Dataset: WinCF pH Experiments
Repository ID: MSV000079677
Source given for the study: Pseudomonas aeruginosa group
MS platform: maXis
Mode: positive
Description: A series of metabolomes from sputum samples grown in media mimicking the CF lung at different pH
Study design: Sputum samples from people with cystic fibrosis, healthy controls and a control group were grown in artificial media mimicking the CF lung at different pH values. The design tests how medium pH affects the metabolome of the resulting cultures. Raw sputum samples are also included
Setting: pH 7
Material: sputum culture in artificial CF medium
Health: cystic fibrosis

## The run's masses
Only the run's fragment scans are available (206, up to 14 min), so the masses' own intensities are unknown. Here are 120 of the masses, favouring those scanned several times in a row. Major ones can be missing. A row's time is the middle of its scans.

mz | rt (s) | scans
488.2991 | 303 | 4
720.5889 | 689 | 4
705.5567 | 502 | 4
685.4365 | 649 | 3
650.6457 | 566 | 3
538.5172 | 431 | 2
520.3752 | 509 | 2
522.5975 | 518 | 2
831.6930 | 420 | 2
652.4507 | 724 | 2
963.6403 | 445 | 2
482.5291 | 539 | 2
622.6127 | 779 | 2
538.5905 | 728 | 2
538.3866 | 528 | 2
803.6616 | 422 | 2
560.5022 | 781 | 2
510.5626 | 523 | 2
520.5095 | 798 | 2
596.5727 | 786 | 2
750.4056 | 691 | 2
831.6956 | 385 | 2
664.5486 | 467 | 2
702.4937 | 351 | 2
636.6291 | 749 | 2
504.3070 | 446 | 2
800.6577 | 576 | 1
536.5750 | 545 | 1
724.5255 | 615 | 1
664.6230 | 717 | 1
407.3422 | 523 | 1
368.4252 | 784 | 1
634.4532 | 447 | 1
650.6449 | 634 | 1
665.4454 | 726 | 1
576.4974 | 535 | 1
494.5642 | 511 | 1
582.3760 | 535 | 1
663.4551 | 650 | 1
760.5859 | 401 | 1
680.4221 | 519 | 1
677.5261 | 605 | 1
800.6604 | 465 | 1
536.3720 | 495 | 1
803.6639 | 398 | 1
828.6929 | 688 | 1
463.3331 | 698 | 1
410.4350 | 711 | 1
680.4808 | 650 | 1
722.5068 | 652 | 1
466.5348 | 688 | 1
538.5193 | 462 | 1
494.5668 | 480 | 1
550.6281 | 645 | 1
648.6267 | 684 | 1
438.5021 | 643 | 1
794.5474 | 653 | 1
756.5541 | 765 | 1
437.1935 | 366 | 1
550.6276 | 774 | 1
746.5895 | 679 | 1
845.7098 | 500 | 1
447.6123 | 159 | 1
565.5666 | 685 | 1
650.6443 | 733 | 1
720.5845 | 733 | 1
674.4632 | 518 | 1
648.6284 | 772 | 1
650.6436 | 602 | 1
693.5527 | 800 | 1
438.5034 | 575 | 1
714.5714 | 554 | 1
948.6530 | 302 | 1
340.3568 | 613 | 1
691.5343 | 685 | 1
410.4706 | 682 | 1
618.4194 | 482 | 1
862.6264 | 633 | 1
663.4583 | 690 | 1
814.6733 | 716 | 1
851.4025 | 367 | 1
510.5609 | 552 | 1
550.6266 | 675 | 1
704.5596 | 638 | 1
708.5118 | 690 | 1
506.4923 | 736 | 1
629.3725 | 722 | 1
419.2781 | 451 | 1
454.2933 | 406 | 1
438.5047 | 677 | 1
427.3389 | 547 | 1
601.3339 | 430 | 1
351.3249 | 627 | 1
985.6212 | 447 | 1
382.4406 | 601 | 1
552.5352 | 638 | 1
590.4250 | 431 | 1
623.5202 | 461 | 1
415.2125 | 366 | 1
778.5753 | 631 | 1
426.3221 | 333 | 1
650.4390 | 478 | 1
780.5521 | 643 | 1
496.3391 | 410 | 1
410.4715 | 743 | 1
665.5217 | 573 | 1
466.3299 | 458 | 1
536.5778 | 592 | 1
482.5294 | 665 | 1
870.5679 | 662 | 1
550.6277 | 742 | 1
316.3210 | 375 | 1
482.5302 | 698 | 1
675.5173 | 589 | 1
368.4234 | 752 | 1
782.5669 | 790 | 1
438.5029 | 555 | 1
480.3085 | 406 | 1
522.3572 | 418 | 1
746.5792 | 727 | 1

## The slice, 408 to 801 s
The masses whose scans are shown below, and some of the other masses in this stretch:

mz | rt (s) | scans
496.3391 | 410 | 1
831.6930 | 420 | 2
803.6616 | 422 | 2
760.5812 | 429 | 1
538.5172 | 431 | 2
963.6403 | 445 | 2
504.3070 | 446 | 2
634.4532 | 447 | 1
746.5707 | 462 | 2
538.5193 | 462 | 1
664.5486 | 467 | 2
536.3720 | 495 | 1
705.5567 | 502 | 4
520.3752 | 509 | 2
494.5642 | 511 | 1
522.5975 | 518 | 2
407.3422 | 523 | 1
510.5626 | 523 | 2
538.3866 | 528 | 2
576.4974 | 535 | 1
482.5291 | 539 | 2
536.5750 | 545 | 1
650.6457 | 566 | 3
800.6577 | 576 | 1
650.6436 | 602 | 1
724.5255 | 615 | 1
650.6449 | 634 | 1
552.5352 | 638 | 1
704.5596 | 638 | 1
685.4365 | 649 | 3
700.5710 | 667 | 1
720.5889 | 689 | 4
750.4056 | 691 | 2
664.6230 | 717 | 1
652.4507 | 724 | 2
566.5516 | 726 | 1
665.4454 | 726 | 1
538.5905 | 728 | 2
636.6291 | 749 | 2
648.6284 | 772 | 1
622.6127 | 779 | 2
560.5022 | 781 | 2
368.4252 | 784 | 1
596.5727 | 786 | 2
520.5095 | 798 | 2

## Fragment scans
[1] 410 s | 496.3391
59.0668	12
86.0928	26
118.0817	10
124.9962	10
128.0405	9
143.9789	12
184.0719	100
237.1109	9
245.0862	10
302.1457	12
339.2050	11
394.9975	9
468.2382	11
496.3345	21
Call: Ion formula C24H51NO7P+; adduct and structure open. (p = 0.98). Class: Glycerophospholipids.
Assigned peaks: 237.1109 = C13H17O4+; 496.3345 = C24H51NO7P+ precursor

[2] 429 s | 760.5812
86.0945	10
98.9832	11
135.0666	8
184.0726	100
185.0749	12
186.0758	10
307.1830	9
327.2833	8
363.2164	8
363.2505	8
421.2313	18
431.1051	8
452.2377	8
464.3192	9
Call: Level 3: PC 34:1 | C42H82NO8P | [M+H]+. Only the total of carbons and double bonds is known.
Assigned peaks: 98.9832 = H4O4P+; 363.2164 = C21H31O5+; 363.2505 = C22H35O4+; 452.2377 = C20H39NO8P+

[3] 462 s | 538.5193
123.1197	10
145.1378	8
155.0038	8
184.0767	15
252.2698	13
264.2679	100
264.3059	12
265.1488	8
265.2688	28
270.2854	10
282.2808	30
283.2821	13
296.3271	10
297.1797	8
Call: Lipid: Cer 18:1;O2/16:0 (C34H67NO3, [M+H]+).
Assigned peaks: 252.2698 = C17H34N+; 264.2679 = C18H34N+

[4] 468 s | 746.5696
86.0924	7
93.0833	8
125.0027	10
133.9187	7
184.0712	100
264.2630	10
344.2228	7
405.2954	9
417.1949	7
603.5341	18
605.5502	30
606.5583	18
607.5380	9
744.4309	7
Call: Ion formula C41H81NO8P+; adduct and structure open.

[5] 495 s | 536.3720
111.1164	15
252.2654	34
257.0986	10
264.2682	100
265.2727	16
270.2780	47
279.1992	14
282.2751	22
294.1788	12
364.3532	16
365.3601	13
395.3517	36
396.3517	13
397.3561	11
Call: lysophosphatidylethanolamine; LPE 22:1; C27H54NO7P; [M+H]+.
Assigned peaks: 111.1164 = C8H15+; 264.2682 = C18H34N+; 270.2780 = C17H36NO+; 279.1992 = C20H25N+•; 395.3517 = C25H47O3+

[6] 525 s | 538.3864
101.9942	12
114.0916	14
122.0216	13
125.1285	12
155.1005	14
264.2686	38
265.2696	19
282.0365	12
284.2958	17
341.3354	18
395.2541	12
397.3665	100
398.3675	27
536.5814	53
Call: [M+H]+ of LPE 22:0, C27H56NO7P (rule-based lipid annotation).
Assigned peaks: 114.0916 = C6H12NO+; 264.2686 = C18H34N+; 284.2958 = C18H38NO+; 395.2541 = C19H40O6P+; 397.3665 = C25H49O3+

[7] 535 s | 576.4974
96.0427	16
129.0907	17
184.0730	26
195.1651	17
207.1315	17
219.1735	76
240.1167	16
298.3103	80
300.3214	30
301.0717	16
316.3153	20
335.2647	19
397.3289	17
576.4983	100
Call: No formula scored well. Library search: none.

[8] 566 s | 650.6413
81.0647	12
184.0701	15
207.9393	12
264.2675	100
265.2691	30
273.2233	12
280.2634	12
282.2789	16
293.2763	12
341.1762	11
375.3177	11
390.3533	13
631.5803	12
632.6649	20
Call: Cer 18:1;O2/24:0, C42H83NO3, [M+H]+; ceramide by its class-specific fragments.
Assigned peaks: 264.2675 = C18H34N+; 280.2634 = C18H34NO+; 282.2789 = C18H36NO+

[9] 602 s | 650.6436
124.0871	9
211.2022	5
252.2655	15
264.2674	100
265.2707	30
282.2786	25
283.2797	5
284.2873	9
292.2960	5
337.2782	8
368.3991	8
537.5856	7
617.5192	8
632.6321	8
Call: Cer 18:1;O2/24:0, C42H83NO3, [M+H]+; ceramide by its class-specific fragments.
Assigned peaks: 264.2674 = C18H34N+; 282.2786 = C18H36NO+; 632.6321 = C42H82NO2+ (loss of H2O)

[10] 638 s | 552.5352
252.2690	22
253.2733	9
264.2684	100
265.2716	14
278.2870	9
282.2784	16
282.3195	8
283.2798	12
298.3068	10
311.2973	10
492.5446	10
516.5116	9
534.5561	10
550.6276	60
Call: Lipid: Cer 18:1;O2/17:0 (C35H69NO3, [M+H]+).
Assigned peaks: 252.2690 = C17H34N+; 264.2684 = C18H34N+; 282.2784 = C18H36NO+; 516.5116 = C35H66NO+ (loss of 2 H2O)

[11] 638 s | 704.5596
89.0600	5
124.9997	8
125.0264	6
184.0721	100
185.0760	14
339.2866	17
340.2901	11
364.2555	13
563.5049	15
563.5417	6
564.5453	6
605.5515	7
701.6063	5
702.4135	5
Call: Best ion formula, uncertain: C39H79NO7P+. (p = 0.80). Class: Glycerophospholipids.
Assigned peaks: 124.9997 = C2H6O4P+; 563.5049 = C36H67O4+; 563.5417 = C37H71O3+; 605.5515 = C39H73O4+

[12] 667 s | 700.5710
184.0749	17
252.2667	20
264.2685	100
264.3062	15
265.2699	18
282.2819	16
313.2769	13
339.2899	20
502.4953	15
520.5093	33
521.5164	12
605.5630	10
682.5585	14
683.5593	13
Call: hexosylceramide; HexCer 18:1;O2/16:0; C40H77NO8; [M+H]+.
Assigned peaks: 252.2667 = C17H34N+; 264.2685 = C18H34N+; 313.2769 = C22H35N+•; 339.2899 = C21H39O3+; 502.4953 = C34H64NO+; 520.5093 = C34H66NO2+; 682.5585 = C40H76NO7+ (loss of H2O)

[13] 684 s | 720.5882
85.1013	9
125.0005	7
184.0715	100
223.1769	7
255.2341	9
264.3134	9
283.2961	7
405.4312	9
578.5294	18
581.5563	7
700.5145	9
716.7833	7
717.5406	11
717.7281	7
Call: [M+H]+ of PC O-32:0, C40H82NO7P (rule-based lipid annotation).
Assigned peaks: 85.1013 = C6H13+; 125.0005 = C2H6O4P+; 578.5294 = C33H73NO4P+

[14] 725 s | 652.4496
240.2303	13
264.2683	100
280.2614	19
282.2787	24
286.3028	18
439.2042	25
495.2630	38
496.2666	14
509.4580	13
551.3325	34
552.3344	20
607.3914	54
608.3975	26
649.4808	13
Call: Precursor loses C2H7N to 607.3914. No formula scored well. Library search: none.

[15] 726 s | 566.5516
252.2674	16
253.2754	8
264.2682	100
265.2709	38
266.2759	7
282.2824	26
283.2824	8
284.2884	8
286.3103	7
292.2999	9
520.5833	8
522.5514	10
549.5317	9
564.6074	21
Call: Ion C36H72NO3+, likely [M+H]+ of C36H71NO3; structure open. (p = 0.76).
Assigned peaks: 252.2674 = C17H34N+; 264.2682 = C18H34N+; 286.3103 = C18H40NO+; 292.2999 = C20H38N+

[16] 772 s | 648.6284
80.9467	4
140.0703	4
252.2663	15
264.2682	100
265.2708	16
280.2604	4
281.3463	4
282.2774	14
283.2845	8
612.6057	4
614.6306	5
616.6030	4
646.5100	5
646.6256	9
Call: The fragments point to ceramide: Cer 18:1;O2/24:1, C42H81NO3, [M+H]+. Double-bond positions are not determined.
Assigned peaks: 264.2682 = C18H34N+; 282.2774 = C18H36NO+

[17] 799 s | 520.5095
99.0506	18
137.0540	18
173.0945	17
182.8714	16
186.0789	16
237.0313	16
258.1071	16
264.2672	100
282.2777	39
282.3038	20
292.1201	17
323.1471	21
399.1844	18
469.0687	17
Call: The fragments point to ceramide: Cer 18:1;O2/16:0, C34H67NO3, [M+H-H2O]+.
Assigned peaks: 264.2672 = C18H34N+; 282.2777 = C18H36NO+

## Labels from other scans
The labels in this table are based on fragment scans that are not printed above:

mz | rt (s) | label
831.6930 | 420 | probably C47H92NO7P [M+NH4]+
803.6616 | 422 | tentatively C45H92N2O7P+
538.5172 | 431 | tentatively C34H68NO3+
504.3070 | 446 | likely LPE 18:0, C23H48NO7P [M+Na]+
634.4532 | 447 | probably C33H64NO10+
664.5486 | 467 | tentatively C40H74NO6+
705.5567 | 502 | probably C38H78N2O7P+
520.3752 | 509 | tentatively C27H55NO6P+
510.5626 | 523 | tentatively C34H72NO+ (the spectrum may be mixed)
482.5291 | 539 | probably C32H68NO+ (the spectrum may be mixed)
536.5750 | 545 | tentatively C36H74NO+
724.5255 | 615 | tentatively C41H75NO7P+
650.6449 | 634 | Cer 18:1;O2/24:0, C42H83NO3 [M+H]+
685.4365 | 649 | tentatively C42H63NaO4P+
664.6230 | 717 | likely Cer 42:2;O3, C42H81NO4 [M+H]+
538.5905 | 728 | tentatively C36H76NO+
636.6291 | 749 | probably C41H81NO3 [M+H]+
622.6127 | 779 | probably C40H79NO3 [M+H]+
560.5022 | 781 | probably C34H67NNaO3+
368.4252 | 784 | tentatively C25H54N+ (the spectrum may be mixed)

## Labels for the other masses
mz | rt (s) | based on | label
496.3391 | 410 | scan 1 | C24H51NO7P+
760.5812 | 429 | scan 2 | PC 34:1, C42H82NO8P [M+H]+
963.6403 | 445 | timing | probably [2M+H]+ of the molecule that gives 504.3070 (likely LPE 18:0)
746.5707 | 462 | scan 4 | probably C41H81NO8P+
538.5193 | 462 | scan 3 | Cer 18:1;O2/16:0, C34H67NO3 [M+H]+
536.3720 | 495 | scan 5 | LPE 22:1, C27H54NO7P [M+H]+
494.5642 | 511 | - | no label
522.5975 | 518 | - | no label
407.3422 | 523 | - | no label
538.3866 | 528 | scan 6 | LPE 22:0, C27H56NO7P [M+H]+
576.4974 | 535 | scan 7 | no label
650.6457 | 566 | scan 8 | Cer 18:1;O2/24:0, C42H83NO3 [M+H]+
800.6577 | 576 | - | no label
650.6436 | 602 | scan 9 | Cer 18:1;O2/24:0, C42H83NO3 [M+H]+
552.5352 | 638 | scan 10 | Cer 18:1;O2/17:0, C35H69NO3 [M+H]+
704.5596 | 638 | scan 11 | tentatively C39H79NO7P+
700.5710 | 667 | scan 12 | HexCer 18:1;O2/16:0, C40H77NO8 [M+H]+
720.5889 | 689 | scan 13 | PC O-32:0, C40H82NO7P [M+H]+
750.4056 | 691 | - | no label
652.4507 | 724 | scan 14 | no label
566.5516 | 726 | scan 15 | probably C36H71NO3 [M+H]+
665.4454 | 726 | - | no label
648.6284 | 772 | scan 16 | Cer 18:1;O2/24:1, C42H81NO3 [M+H]+
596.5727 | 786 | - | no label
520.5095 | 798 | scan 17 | Cer 18:1;O2/16:0, C34H67NO3 [M+H-H2O]+

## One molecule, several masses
- At 446 s, 2 masses probably come from one molecule, likely LPE 18:0 (C23H48NO7P): 504.3070 [M+Na]+ and 963.6403 [2M+H]+.